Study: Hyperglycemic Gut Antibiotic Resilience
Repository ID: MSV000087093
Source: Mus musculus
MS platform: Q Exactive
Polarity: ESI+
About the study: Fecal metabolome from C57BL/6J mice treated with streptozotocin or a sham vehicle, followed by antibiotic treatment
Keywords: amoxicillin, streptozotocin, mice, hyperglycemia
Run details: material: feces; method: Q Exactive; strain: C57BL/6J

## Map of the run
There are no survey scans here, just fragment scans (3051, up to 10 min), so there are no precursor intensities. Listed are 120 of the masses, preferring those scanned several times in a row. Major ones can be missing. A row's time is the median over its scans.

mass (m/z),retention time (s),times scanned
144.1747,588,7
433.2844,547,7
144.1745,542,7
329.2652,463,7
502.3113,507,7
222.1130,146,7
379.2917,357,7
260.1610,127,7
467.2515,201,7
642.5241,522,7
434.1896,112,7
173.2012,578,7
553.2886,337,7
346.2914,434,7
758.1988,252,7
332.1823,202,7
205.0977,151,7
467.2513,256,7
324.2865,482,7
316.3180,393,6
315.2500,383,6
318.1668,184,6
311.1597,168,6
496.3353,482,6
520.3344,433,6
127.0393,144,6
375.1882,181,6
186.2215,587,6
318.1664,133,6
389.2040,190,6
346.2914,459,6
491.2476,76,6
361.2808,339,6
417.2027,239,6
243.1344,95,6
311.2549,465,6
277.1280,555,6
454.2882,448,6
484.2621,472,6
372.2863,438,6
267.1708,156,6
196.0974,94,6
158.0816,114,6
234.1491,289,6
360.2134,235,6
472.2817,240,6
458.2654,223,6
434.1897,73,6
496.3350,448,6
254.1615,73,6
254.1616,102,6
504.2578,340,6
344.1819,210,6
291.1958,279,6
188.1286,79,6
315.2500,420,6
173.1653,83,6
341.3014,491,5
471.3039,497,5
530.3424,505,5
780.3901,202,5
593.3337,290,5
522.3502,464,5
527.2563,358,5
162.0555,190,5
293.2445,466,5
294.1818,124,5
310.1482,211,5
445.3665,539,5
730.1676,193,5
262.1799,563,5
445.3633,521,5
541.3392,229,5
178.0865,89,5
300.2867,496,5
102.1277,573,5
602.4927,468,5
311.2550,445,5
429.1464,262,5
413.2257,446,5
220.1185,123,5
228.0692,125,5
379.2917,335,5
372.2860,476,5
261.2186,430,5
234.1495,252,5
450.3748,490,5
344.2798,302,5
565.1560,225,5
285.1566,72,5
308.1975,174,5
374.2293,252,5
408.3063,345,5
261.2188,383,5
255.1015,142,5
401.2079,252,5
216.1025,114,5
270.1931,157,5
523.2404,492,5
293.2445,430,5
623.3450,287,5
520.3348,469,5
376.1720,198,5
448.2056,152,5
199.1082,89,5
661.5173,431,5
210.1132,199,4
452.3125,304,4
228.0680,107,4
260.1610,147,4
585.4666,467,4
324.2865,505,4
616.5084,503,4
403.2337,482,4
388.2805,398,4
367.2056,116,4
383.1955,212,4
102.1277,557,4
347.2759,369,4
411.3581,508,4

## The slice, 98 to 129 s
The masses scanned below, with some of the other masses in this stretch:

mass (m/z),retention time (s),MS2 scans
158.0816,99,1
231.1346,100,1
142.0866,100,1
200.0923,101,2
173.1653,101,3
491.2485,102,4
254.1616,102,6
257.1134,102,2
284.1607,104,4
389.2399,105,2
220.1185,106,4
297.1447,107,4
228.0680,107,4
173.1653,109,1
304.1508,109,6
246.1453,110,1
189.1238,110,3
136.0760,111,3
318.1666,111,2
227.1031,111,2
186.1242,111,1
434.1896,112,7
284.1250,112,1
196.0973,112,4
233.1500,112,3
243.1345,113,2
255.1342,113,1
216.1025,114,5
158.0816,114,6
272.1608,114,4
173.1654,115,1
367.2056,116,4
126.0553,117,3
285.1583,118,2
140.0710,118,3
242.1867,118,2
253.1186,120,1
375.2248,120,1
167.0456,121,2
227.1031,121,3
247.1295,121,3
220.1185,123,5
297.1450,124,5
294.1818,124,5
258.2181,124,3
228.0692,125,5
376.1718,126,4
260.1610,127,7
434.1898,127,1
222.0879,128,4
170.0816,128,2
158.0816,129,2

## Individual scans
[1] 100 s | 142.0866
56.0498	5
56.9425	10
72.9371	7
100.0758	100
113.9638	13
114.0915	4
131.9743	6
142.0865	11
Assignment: Level 3: related to the [M+H-H2O]+ ion of 3-hydroxybutyroyl GABA, CC(O)CC(=O)NCCCC(=O)O, with -CH2O (-30.0106 Da). That gives C7H12NO2+. The formula is firmer than the structure.
Fragment ions: 142.0865 precursor; 100.0758 C5H10NO+; 56.0498 C3H6N+

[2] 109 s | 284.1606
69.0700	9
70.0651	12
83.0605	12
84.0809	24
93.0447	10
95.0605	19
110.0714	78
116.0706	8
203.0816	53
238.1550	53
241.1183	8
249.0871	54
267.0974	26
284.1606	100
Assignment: Likely formula C13H21N3O4 ([M+H]+, ion C13H22N3O4+). Estimated probability 0.76. Class: Carboxylic acids and derivatives.
Fragment ions: 284.1606 precursor; 241.1183 C11H17N2O4+; 238.1550 C12H20N3O2+; 203.0816 C11H11N2O2+; 116.0706 C5H10NO2+; 110.0714 C5H8N3+; 95.0605 C5H7N2+; 93.0447 C5H5N2+; 84.0809 C5H10N+; 83.0605 C4H7N2+; 70.0651 C4H8N+; 69.0700 C5H9+

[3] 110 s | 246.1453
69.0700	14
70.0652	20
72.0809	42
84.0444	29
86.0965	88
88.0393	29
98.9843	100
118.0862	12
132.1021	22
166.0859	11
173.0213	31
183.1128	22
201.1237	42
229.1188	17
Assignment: Tentative composition C10H20N3O4+. Possibly formed in the source. Estimated probability 0.84.
Fragment ions: 229.1188 C10H17N2O4+; 201.1237 C9H17N2O3+; 183.1128 C9H15N2O2+; 166.0859 C9H12NO2+; 132.1021 C6H14NO2+; 118.0862 C5H12NO2+; 88.0393 C3H6NO2+; 86.0965 C5H12N+; 84.0444 C4H6NO+; 72.0809 C4H10N+; 70.0652 C4H8N+; 69.0700 C5H9+

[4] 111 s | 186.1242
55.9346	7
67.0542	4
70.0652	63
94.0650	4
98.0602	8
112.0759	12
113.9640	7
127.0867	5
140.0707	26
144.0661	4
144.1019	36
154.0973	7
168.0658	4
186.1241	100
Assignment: Tentative composition C8H16N3O2+. Estimated probability 0.57.
Fragment ions: 186.1241 precursor; 154.0973 C7H12N3O+; 144.1019 C7H14NO2+; 140.0707 C7H10NO2+; 127.0867 C6H11N2O+; 112.0759 C6H10NO+; 98.0602 C5H8NO+; 94.0650 C6H8N+; 70.0652 C4H8N+; 67.0542 C5H7+

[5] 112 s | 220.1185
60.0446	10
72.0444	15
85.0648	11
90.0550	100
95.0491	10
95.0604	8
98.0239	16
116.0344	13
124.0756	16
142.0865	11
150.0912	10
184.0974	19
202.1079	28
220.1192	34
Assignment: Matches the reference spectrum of pantothenic acid. Formula C9H17NO5, ion [M+H]+, structure CC(C)(CO)C(O)C(=O)NCCC(=O)O.
Fragment ions: 220.1192 precursor; 202.1079 C9H16NO4+; 184.0974 C9H14NO3+; 142.0865 C7H12NO2+; 124.0756 C7H10NO+; 116.0344 C4H6NO3+ from *C(=O)NCCC(=O)O; 98.0239 C4H4NO2+; 95.0491 C6H7O+; 90.0550 C3H8NO2+; 85.0648 C5H9O+; 72.0444 C3H6NO+

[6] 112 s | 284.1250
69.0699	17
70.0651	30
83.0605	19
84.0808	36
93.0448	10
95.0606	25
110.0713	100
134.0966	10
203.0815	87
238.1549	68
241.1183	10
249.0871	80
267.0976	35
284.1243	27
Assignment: Tentative composition C12H18N3O5+. Estimated probability 0.74.
Fragment ions: 284.1243 precursor; 267.0976 C12H15N2O5+; 249.0871 C12H13N2O4+; 241.1183 C11H17N2O4+; 203.0815 C11H11N2O2+; 134.0966 C9H12N+; 110.0713 C5H8N3+; 95.0606 C5H7N2+; 93.0448 C5H5N2+; 84.0808 C5H10N+; 83.0605 C4H7N2+; 70.0651 C4H8N+; 69.0699 C5H9+

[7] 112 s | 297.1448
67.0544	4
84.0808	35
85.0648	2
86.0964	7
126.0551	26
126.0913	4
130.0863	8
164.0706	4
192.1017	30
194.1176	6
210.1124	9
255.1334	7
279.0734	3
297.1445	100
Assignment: Likely formula C14H20N2O5 ([M+H]+, ion C14H21N2O5+). Estimated probability 0.95. Class: Carboxylic acids and derivatives.
Fragment ions: 297.1445 precursor; 255.1334 C12H19N2O4+; 210.1124 C11H16NO3+; 194.1176 C11H16NO2+; 192.1017 C11H14NO2+; 164.0706 C9H10NO2+; 130.0863 C6H12NO2+; 126.0913 C7H12NO+; 126.0551 C6H8NO2+; 86.0964 C5H12N+; 85.0648 C5H9O+; 84.0808 C5H10N+; 67.0544 C5H7+
Candidates for C14H20N2O5 [M+H]+, with the chance of each: CC(=O)NC(CCCCn1cc(O)c(=O)cc1C)C(=O)O (in silico): 0.07; CC(=O)NC(CCCCn1ccc(=O)c(O)c1C)C(=O)O (in silico): 0.05; CC(=O)NC(CCCCNCC(=O)c1ccco1)C(=O)O (in silico): 0.04; none of these: 0.84

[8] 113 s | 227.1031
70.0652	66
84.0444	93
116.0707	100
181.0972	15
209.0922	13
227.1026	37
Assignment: [M+H]+ of PyroGlu-Pro (C10H14N2O4); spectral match. O=C1CCC(C(=O)N2CCCC2C(=O)O)N1.
Fragment ions: 227.1026 precursor; 209.0922 C10H13N2O3+; 181.0972 C9H13N2O2+; 116.0707 C5H10NO2+; 84.0444 C4H6NO+ from *C1CCC(=O)N1; 70.0652 C4H8N+ pyrrolinium (proline/pyrrolidine immonium)

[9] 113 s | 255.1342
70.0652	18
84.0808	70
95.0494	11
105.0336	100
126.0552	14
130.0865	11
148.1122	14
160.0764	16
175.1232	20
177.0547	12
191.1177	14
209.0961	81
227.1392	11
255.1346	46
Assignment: Composition C12H19N2O4+; not identified further. Possibly formed in the source. Estimated probability 0.97.
Fragment ions: 255.1346 precursor; 227.1392 C11H19N2O3+; 191.1177 C11H15N2O+; 177.0547 C10H9O3+; 175.1232 C11H15N2+; 160.0764 C10H10NO+; 148.1122 C10H14N+; 130.0865 C6H12NO2+; 126.0552 C6H8NO2+; 105.0336 C7H5O+; 95.0494 C6H7O+; 84.0808 C5H10N+; 70.0652 C4H8N+

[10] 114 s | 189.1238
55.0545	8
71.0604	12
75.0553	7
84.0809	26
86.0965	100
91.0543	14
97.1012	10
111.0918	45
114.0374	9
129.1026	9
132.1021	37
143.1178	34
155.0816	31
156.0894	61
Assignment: Likely formula C8H16N2O3 ([M+H]+, ion C8H17N2O3+). Estimated probability 0.90. Class: Carboxylic acids and derivatives.
Fragment ions: 155.0816 C7H11N2O2+; 143.1178 C7H15N2O+; 132.1021 C6H14NO2+; 129.1026 C6H13N2O+; 111.0918 C6H11N2+; 97.1012 C7H13+; 91.0543 C7H7+; 86.0965 C5H12N+; 84.0809 C5H10N+; 75.0553 C2H7N2O+; 71.0604 C3H7N2+; 55.0545 C4H7+
Candidates for C8H16N2O3 [M+H]+, with the chance of each: Gly-Ile, CCC(C)C(NC(=O)CN)C(=O)O: 0.14; Gly-Leu, CC(C)CC(NC(=O)CN)C(=O)O: 0.12; none of these: 0.74

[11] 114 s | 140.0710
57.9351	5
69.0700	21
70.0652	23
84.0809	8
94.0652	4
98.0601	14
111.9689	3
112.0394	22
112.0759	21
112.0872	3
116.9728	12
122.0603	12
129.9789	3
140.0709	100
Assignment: Composition C7H10NO2+; not identified further. Estimated probability 1.00.
Fragment ions: 140.0709 precursor; 122.0603 C7H8NO+; 112.0759 C6H10NO+; 112.0394 C5H6NO2+; 98.0601 C5H8NO+; 94.0652 C6H8N+; 84.0809 C5H10N+; 70.0652 C4H8N+; 69.0700 C5H9+

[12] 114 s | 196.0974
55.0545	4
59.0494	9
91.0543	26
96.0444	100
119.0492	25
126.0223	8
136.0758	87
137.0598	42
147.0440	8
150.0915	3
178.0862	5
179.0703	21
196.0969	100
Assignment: Composition C10H14NO3+; not identified further. Estimated probability 0.99.
Fragment ions: 196.0969 precursor; 179.0703 C10H11O3+; 178.0862 C10H12NO2+; 147.0440 C9H7O2+; 137.0598 C8H9O2+; 136.0758 C8H10NO+; 119.0492 C8H7O+; 96.0444 C5H6NO+; 91.0543 C7H7+; 59.0494 C3H7O+

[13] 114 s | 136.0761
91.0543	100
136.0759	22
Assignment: Composition C8H10NO+; not identified further. Estimated probability 1.00.
Fragment ions: 136.0759 precursor; 91.0543 C7H7+

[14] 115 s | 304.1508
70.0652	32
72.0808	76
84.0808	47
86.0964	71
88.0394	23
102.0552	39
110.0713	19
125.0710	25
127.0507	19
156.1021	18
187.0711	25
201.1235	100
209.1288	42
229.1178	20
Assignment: Likely formula C12H21N3O6 ([M+H]+, ion C12H22N3O6+). Estimated probability 0.95.
Fragment ions: 229.1178 C10H17N2O4+; 209.1288 C11H17N2O2+; 201.1235 C9H17N2O3+; 187.0711 C7H11N2O4+; 156.1021 C8H14NO2+; 127.0507 C5H7N2O2+; 125.0710 C6H9N2O+; 110.0713 C5H8N3+; 102.0552 C4H8NO2+; 88.0394 C3H6NO2+; 86.0964 C5H12N+; 84.0808 C5H10N+; 72.0808 C4H10N+; 70.0652 C4H8N+

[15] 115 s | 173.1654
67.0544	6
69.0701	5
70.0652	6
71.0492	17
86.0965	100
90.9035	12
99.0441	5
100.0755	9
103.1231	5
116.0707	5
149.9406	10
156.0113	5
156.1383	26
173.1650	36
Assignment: Likely formula C9H20N2O ([M+H]+, ion C9H21N2O+). Estimated probability 0.92. Class: Carboximidic acids and derivatives.
Fragment ions: 173.1650 precursor; 156.1383 C9H18NO+; 103.1231 C5H15N2+; 100.0755 C5H10NO+; 86.0965 C5H12N+; 71.0492 C4H7O+; 70.0652 C4H8N+; 69.0701 C5H9+; 67.0544 C5H7+
Candidates for C9H20N2O [M+H]+, with the chance of each: N-(5-aminopentyl)butanamide, CCCC(=O)NCCCCCN (in silico): 0.11; N-(5-aminopentyl)-2-methylpropanamide, CC(C)C(=O)NCCCCCN: 0.05; none of these: 0.84

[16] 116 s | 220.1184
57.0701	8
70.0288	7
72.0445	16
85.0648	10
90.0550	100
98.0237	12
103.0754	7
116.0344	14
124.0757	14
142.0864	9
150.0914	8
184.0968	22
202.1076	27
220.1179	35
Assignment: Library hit: pantothenic acid; C9H17NO5; [M+H]+; CC(C)(CO)C(O)C(=O)NCCC(=O)O. (Organic oxygen compounds > Organooxygen compounds).
Fragment ions: 220.1179 precursor; 202.1076 C9H16NO4+; 184.0968 C9H14NO3+; 142.0864 C7H12NO2+; 124.0757 C7H10NO+; 116.0344 C4H6NO3+ from *C(=O)NCCC(=O)O; 103.0754 C5H11O2+ from *C(O)C(C)(C)CO; 98.0237 C4H4NO2+; 90.0550 C3H8NO2+; 85.0648 C5H9O+; 72.0445 C3H6NO+; 70.0288 C3H4NO+; 57.0701 C4H9+

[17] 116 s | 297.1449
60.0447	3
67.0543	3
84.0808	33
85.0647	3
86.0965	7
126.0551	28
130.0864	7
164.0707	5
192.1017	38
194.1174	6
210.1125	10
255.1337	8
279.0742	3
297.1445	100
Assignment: Likely formula C14H20N2O5 ([M+H]+, ion C14H21N2O5+). Estimated probability 0.96.
Fragment ions: 297.1445 precursor; 255.1337 C12H19N2O4+; 210.1125 C11H16NO3+; 194.1174 C11H16NO2+; 192.1017 C11H14NO2+; 164.0707 C9H10NO2+; 130.0864 C6H12NO2+; 126.0551 C6H8NO2+; 86.0965 C5H12N+; 85.0647 C5H9O+; 84.0808 C5H10N+; 67.0543 C5H7+; 60.0447 C2H6NO+
Candidates for C14H20N2O5 [M+H]+, with the chance of each: CC(=O)NC(CCCCn1cc(O)c(=O)cc1C)C(=O)O (in silico): 0.07; CC(=O)NC(CCCCn1ccc(=O)c(O)c1C)C(=O)O (in silico): 0.05; CC(=O)NC(CCCCNCC(=O)c1ccco1)C(=O)O (in silico): 0.04; none of these: 0.84

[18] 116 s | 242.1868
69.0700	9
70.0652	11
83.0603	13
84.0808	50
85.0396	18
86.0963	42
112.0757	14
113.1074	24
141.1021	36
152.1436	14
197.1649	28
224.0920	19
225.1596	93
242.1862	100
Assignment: Likely formula C12H23N3O2 ([M+H]+, ion C12H24N3O2+). Estimated probability 0.82.
Fragment ions: 242.1862 precursor; 225.1596 C12H21N2O2+; 197.1649 C11H21N2O+; 152.1436 C10H18N+; 141.1021 C7H13N2O+; 113.1074 C6H13N2+; 112.0757 C6H10NO+; 86.0963 C5H12N+; 85.0396 C3H5N2O+; 84.0808 C5H10N+; 83.0603 C4H7N2+; 70.0652 C4H8N+; 69.0700 C5H9+

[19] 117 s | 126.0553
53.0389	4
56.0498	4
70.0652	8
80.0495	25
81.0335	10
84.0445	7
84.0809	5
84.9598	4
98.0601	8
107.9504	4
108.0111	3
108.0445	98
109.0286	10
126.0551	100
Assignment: Composition C6H8NO2+; not identified further. Estimated probability 1.00.
Fragment ions: 126.0551 precursor; 109.0286 C6H5O2+; 108.0445 C6H6NO+; 98.0601 C5H8NO+; 84.0445 C4H6NO+; 81.0335 C5H5O+; 80.0495 C5H6N+; 70.0652 C4H8N+

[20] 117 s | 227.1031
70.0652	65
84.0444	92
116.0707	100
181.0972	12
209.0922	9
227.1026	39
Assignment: [M+H]+ of PyroGlu-Pro (C10H14N2O4); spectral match. O=C1CCC(C(=O)N2CCCC2C(=O)O)N1. (Organic acids and derivatives / Carboxylic acids and derivatives).
Fragment ions: 227.1026 precursor; 209.0922 C10H13N2O3+; 181.0972 C9H13N2O2+; 116.0707 C5H10NO2+; 84.0444 C4H6NO+ from *C1CCC(=O)N1; 70.0652 C4H8N+ pyrrolinium (proline/pyrrolidine immonium)

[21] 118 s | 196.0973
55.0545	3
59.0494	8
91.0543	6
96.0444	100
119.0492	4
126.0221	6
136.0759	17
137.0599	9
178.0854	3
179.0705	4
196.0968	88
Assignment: Composition C10H14NO3+; not identified further. Estimated probability 0.99.
Fragment ions: 196.0968 precursor; 137.0599 C8H9O2+; 136.0759 C8H10NO+; 119.0492 C8H7O+; 96.0444 C5H6NO+; 91.0543 C7H7+; 59.0494 C3H7O+

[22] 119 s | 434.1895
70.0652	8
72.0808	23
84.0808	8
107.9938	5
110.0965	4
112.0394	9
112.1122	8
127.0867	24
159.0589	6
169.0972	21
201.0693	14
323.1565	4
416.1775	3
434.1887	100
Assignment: Tentative composition C17H32N5O4S2+. Estimated probability 0.64.
Fragment ions: 434.1887 precursor; 416.1775 C17H30N5O3S2+; 169.0972 C8H13N2O2+; 159.0589 C6H11N2OS+; 127.0867 C6H11N2O+; 112.1122 C7H14N+; 112.0394 C5H6NO2+; 110.0965 C7H12N+; 107.9938 C2H6NS2+; 84.0808 C5H10N+; 72.0808 C4H10N+; 70.0652 C4H8N+

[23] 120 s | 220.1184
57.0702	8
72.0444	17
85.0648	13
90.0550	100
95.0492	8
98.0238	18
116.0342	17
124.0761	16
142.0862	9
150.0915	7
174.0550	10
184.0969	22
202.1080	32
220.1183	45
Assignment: [M+H]+, C9H17NO5, C(=O)(O)CCNC(=O)C(O)C(C)(C)CO, pantothenic acid [level 2].
Fragment ions: 220.1183 precursor; 202.1080 C9H16NO4+; 184.0969 C9H14NO3+; 142.0862 C7H12NO2+; 124.0761 C7H10NO+; 116.0342 C4H6NO3+ from *C(=O)NCCC(=O)O; 98.0238 C4H4NO2+; 95.0492 C6H7O+; 90.0550 C3H8NO2+; 85.0648 C5H9O+; 72.0444 C3H6NO+; 57.0702 C4H9+

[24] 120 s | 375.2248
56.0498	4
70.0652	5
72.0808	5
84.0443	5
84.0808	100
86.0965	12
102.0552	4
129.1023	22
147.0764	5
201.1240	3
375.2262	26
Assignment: Likely formula C16H30N4O6 ([M+H]+, ion C16H31N4O6+). Estimated probability 0.97.
Fragment ions: 375.2262 precursor; 147.0764 C5H11N2O3+; 129.1023 C6H13N2O+; 86.0965 C5H12N+; 84.0808 C5H10N+; 84.0443 C4H6NO+; 72.0808 C4H10N+; 70.0652 C4H8N+
Candidates for C16H30N4O6 [M+H]+, with the chance of each: isoleucylaspartyllysine, CCC(C)C(N)C(=O)NC(CC(=O)O)C(=O)NC(CCCCN)C(=O)O: 0.24; leucylaspartyllysine, CC(C)CC(N)C(=O)NC(CC(=O)O)C(=O)NC(CCCCN)C(=O)O: 0.07; none of these: 0.69

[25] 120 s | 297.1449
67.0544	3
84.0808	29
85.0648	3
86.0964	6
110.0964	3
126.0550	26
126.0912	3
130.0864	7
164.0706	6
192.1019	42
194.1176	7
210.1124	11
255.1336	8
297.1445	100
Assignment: Likely formula C14H20N2O5 ([M+H]+, ion C14H21N2O5+). Estimated probability 0.97. Class: Carboxylic acids and derivatives.
Fragment ions: 297.1445 precursor; 255.1336 C12H19N2O4+; 210.1124 C11H16NO3+; 194.1176 C11H16NO2+; 192.1019 C11H14NO2+; 164.0706 C9H10NO2+; 130.0864 C6H12NO2+; 126.0912 C7H12NO+; 126.0550 C6H8NO2+; 110.0964 C7H12N+; 86.0964 C5H12N+; 85.0648 C5H9O+; 84.0808 C5H10N+; 67.0544 C5H7+
Candidates for C14H20N2O5 [M+H]+, with the chance of each: CC(=O)NC(CCCCn1cc(O)c(=O)cc1C)C(=O)O (in silico): 0.07; CC(=O)NC(CCCCn1ccc(=O)c(O)c1C)C(=O)O (in silico): 0.05; CC(=O)NC(CCCCNCC(=O)c1ccco1)C(=O)O (in silico): 0.04; none of these: 0.84

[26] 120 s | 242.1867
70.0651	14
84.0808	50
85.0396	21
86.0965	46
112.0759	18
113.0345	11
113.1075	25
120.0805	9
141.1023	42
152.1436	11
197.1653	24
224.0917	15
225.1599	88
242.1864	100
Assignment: Likely formula C12H23N3O2 ([M+H]+, ion C12H24N3O2+). Estimated probability 0.82.
Fragment ions: 242.1864 precursor; 225.1599 C12H21N2O2+; 197.1653 C11H21N2O+; 152.1436 C10H18N+; 141.1023 C7H13N2O+; 120.0805 C8H10N+; 113.1075 C6H13N2+; 113.0345 C4H5N2O2+; 112.0759 C6H10NO+; 86.0965 C5H12N+; 85.0396 C3H5N2O+; 84.0808 C5H10N+; 70.0651 C4H8N+

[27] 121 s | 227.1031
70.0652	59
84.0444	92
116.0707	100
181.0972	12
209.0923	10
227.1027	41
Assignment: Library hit: PyroGlu-Pro; C10H14N2O4; [M+H]+; O=C1CCC(C(=O)N2CCCC2C(=O)O)N1. Belongs to Carboxylic acids and derivatives.
Fragment ions: 227.1027 precursor; 209.0923 C10H13N2O3+; 181.0972 C9H13N2O2+; 116.0707 C5H10NO2+; 84.0444 C4H6NO+ from *C1CCC(=O)N1; 70.0652 C4H8N+ pyrrolinium (proline/pyrrolidine immonium)

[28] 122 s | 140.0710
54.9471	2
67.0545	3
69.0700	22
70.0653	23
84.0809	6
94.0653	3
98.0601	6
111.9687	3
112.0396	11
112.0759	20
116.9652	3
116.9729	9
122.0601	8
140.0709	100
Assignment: Composition C7H10NO2+; not identified further. Estimated probability 1.00.
Fragment ions: 140.0709 precursor; 122.0601 C7H8NO+; 112.0759 C6H10NO+; 112.0396 C5H6NO2+; 98.0601 C5H8NO+; 94.0653 C6H8N+; 84.0809 C5H10N+; 70.0653 C4H8N+; 69.0700 C5H9+; 67.0545 C5H7+

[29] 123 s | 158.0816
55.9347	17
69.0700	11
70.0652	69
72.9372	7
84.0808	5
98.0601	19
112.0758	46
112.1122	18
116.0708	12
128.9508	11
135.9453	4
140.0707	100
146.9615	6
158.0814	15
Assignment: [M+H]+ of C7H11NO3, probably N-acetylproline, CC(=O)N1CCCC1C(=O)O. Estimated probability 0.81. Class: Carboxylic acids and derivatives.
Fragment ions: 158.0814 precursor; 140.0707 C7H10NO2+; 116.0708 C5H10NO2+; 112.0758 C6H10NO+; 98.0601 C5H8NO+; 84.0808 C5H10N+; 70.0652 C4H8N+ pyrrolinium (proline/pyrrolidine immonium); 69.0700 C5H9+
Candidates for C7H11NO3 [M+H]+, with the chance of each: N-acetylproline, CC(=O)N1CCCC1C(=O)O: 0.81; none of these: 0.19

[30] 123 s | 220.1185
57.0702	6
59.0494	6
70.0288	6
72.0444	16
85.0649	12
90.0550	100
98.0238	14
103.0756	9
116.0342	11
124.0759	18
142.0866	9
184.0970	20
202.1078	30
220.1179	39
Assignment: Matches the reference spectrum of pantothenic acid. Formula C9H17NO5, ion [M+H]+, structure CC(C)(CO)C(O)C(=O)NCCC(=O)O.
Fragment ions: 220.1179 precursor; 202.1078 C9H16NO4+; 184.0970 C9H14NO3+; 142.0866 C7H12NO2+; 124.0759 C7H10NO+; 116.0342 C4H6NO3+ from *C(=O)NCCC(=O)O; 103.0756 C5H11O2+ from *C(O)C(C)(C)CO; 98.0238 C4H4NO2+; 90.0550 C3H8NO2+; 85.0649 C5H9O+; 72.0444 C3H6NO+; 70.0288 C3H4NO+; 59.0494 C3H7O+; 57.0702 C4H9+

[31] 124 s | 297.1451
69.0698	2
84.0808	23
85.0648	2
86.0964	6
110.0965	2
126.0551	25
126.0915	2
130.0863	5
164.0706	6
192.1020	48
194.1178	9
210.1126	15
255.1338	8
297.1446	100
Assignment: Likely formula C14H20N2O5 ([M+H]+, ion C14H21N2O5+). Estimated probability 0.98.
Fragment ions: 297.1446 precursor; 255.1338 C12H19N2O4+; 210.1126 C11H16NO3+; 194.1178 C11H16NO2+; 192.1020 C11H14NO2+; 164.0706 C9H10NO2+; 130.0863 C6H12NO2+; 126.0915 C7H12NO+; 126.0551 C6H8NO2+; 110.0965 C7H12N+; 86.0964 C5H12N+; 85.0648 C5H9O+; 84.0808 C5H10N+; 69.0698 C5H9+
Candidates for C14H20N2O5 [M+H]+, with the chance of each: CC(=O)NC(CCCCn1cc(O)c(=O)cc1C)C(=O)O (in silico): 0.07; CC(=O)NC(CCCCn1ccc(=O)c(O)c1C)C(=O)O (in silico): 0.05; CC(=O)NC(CCCCNCC(=O)c1ccco1)C(=O)O (in silico): 0.04; none of these: 0.84

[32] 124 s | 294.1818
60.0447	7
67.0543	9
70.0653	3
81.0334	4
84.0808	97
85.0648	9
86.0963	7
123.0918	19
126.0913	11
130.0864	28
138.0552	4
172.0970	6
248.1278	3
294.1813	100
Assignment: Tentative composition C15H24N3O3+. Estimated probability 0.71. Class: Carboxylic acids and derivatives.
Fragment ions: 294.1813 precursor; 172.0970 C8H14NO3+; 138.0552 C7H8NO2+; 130.0864 C6H12NO2+; 126.0913 C7H12NO+; 123.0918 C7H11N2+; 86.0963 C5H12N+; 85.0648 C5H9O+; 84.0808 C5H10N+; 81.0334 C5H5O+; 67.0543 C5H7+; 60.0447 C2H6NO+
Candidates for C15H24N3O3 [M]+, with the chance of each: CC(=O)NC(CCCC[n+]1ccc(N(C)C)cc1)C(=O)O (in silico): 0.14; none of these: 0.86

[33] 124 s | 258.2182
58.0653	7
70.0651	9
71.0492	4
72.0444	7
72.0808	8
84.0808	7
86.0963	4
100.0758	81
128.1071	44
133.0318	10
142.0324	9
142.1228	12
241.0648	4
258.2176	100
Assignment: Likely formula C13H27N3O2 ([M+H]+, ion C13H28N3O2+). Estimated probability 0.83.
Fragment ions: 258.2176 precursor; 142.1228 C8H16NO+; 128.1071 C7H14NO+; 100.0758 C5H10NO+; 86.0963 C5H12N+; 84.0808 C5H10N+; 72.0808 C4H10N+; 72.0444 C3H6NO+; 71.0492 C4H7O+; 70.0651 C4H8N+; 58.0653 C3H8N+
Candidates for C13H27N3O2 [M+H]+, with the chance of each: CCCC(=O)NCCCCNCCCNC(C)=O (in silico): 0.12; CCCC(=O)NCCCNCCCCNC(C)=O (in silico): 0.07; none of these: 0.81

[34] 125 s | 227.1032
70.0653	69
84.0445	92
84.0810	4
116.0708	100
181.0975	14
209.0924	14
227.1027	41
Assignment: C10H14N2O4, seen as [M+H]+. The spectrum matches PyroGlu-Pro, O=C1CCC(C(=O)N2CCCC2C(=O)O)N1 (MSI level 2). Compound class: Organic acids and derivatives / Carboxylic acids and derivatives.
Fragment ions: 227.1027 precursor; 209.0924 C10H13N2O3+; 181.0975 C9H13N2O2+; 116.0708 C5H10NO2+; 84.0810 C5H10N+; 84.0445 C4H6NO+ from *C1CCC(=O)N1; 70.0653 C4H8N+ pyrrolinium (proline/pyrrolidine immonium)

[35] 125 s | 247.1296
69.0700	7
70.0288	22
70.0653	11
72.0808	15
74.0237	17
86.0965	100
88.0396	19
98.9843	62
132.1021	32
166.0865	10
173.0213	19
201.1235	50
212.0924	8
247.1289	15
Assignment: Likely formula C10H18N2O5 ([M+H]+, ion C10H19N2O5+). This scan alone may not settle the call. Estimated probability 0.92.
Fragment ions: 247.1289 precursor; 212.0924 C10H14NO4+; 201.1235 C9H17N2O3+; 166.0865 C9H12NO2+; 132.1021 C6H14NO2+; 88.0396 C3H6NO2+; 86.0965 C5H12N+; 74.0237 C2H4NO2+; 72.0808 C4H10N+; 70.0653 C4H8N+; 70.0288 C3H4NO+; 69.0700 C5H9+
Candidates for C10H18N2O5 [M+H]+, with the chance of each: beta-Aspartylleucine, CC(C)CC(NC(=O)CC(N)C(=O)O)C(=O)O: 0.38; Asp-Ile, CCC(C)C(NC(=O)C(N)CC(=O)O)C(=O)O: 0.03; none of these: 0.59

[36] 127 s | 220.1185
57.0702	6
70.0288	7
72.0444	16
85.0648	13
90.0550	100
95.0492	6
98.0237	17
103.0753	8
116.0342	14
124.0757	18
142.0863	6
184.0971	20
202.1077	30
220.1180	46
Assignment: pantothenic acid, C9H17NO5, [M+H]+, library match (level 2). SMILES CC(C)(CO)C(O)C(=O)NCCC(=O)O. Compound class: Organic oxygen compounds > Organooxygen compounds.
Fragment ions: 220.1180 precursor; 202.1077 C9H16NO4+; 184.0971 C9H14NO3+; 142.0863 C7H12NO2+; 124.0757 C7H10NO+; 116.0342 C4H6NO3+ from *C(=O)NCCC(=O)O; 103.0753 C5H11O2+ from *C(O)C(C)(C)CO; 98.0237 C4H4NO2+; 95.0492 C6H7O+; 90.0550 C3H8NO2+; 85.0648 C5H9O+; 72.0444 C3H6NO+; 70.0288 C3H4NO+; 57.0702 C4H9+

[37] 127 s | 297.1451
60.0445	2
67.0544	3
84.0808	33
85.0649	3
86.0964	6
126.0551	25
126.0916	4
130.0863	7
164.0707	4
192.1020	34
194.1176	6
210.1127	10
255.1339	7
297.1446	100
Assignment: Likely formula C14H20N2O5 ([M+H]+, ion C14H21N2O5+). Estimated probability 0.96. Class: Carboxylic acids and derivatives.
Fragment ions: 297.1446 precursor; 255.1339 C12H19N2O4+; 210.1127 C11H16NO3+; 194.1176 C11H16NO2+; 192.1020 C11H14NO2+; 164.0707 C9H10NO2+; 130.0863 C6H12NO2+; 126.0916 C7H12NO+; 126.0551 C6H8NO2+; 86.0964 C5H12N+; 85.0649 C5H9O+; 84.0808 C5H10N+; 67.0544 C5H7+; 60.0445 C2H6NO+
Candidates for C14H20N2O5 [M+H]+, with the chance of each: CC(=O)NC(CCCCn1cc(O)c(=O)cc1C)C(=O)O (in silico): 0.07; CC(=O)NC(CCCCn1ccc(=O)c(O)c1C)C(=O)O (in silico): 0.05; CC(=O)NC(CCCCNCC(=O)c1ccco1)C(=O)O (in silico): 0.04; none of these: 0.84

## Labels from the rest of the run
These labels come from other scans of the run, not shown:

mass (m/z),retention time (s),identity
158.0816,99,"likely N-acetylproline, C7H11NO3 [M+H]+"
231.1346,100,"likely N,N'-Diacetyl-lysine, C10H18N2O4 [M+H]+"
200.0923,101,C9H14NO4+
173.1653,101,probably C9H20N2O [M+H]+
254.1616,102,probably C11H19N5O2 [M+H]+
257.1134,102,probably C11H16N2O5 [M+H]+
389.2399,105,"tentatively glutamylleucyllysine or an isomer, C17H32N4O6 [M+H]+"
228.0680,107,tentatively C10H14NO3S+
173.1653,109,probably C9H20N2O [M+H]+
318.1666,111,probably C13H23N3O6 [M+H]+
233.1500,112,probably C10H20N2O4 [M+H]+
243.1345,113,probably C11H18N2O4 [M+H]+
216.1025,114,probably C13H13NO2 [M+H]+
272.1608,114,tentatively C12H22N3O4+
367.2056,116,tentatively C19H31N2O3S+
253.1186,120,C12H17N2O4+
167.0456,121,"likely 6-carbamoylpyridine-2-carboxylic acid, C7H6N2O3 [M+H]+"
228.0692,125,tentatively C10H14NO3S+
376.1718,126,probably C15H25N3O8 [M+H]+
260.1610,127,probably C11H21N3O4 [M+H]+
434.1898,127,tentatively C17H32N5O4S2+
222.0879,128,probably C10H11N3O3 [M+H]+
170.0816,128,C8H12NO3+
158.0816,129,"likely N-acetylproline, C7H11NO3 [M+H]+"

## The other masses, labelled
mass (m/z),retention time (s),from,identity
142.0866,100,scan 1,C7H12NO2+
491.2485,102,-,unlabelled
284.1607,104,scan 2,probably C13H21N3O4 [M+H]+
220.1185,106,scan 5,"putatively pantothenic acid, C9H17NO5 [M+H]+"
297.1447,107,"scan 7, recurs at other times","probably C14H20N2O5 [M+H]+ (perhaps background, or a peak's tail)"
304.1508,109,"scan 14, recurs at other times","probably C12H21N3O6 [M+H]+ (perhaps background, or a peak's tail)"
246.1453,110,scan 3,tentatively C10H20N3O4+
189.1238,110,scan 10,probably C8H16N2O3 [M+H]+
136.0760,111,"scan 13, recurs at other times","C8H10NO+ (perhaps background, or a peak's tail)"
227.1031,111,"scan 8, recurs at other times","putatively PyroGlu-Pro, C10H14N2O4 [M+H]+ (perhaps background, or a peak's tail)"
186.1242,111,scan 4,tentatively C8H16N3O2+
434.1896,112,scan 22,tentatively C17H32N5O4S2+
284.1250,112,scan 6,tentatively C12H18N3O5+
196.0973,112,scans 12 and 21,C10H14NO3+
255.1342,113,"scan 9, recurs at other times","C12H19N2O4+ (perhaps background, or a peak's tail)"
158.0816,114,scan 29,"likely N-acetylproline, C7H11NO3 [M+H]+"
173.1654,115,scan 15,probably C9H20N2O [M+H]+
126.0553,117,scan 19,C6H8NO2+
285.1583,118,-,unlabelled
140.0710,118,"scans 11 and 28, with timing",probably [M+H-H2O]+ of the molecule that gives 158.0816 (likely N-acetylproline)
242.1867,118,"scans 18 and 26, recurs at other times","probably C12H23N3O2 [M+H]+ (perhaps background, or a peak's tail)"
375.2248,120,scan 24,probably C16H30N4O6 [M+H]+
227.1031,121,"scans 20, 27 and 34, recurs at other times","putatively PyroGlu-Pro, C10H14N2O4 [M+H]+ (perhaps background, or a peak's tail)"
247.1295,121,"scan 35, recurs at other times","probably C10H18N2O5 [M+H]+ (perhaps background, or a peak's tail)"
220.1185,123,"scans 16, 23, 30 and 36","putatively pantothenic acid, C9H17NO5 [M+H]+"
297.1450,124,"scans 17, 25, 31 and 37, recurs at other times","probably C14H20N2O5 [M+H]+ (perhaps background, or a peak's tail)"
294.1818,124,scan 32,tentatively C15H24N3O3+
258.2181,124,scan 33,probably C13H27N3O2 [M+H]+

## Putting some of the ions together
- At 114 s, 2 masses probably come from one molecule, likely N-acetylproline (C7H11NO3): 158.0816 [M+H]+ and 140.0710 [M+H-H2O]+.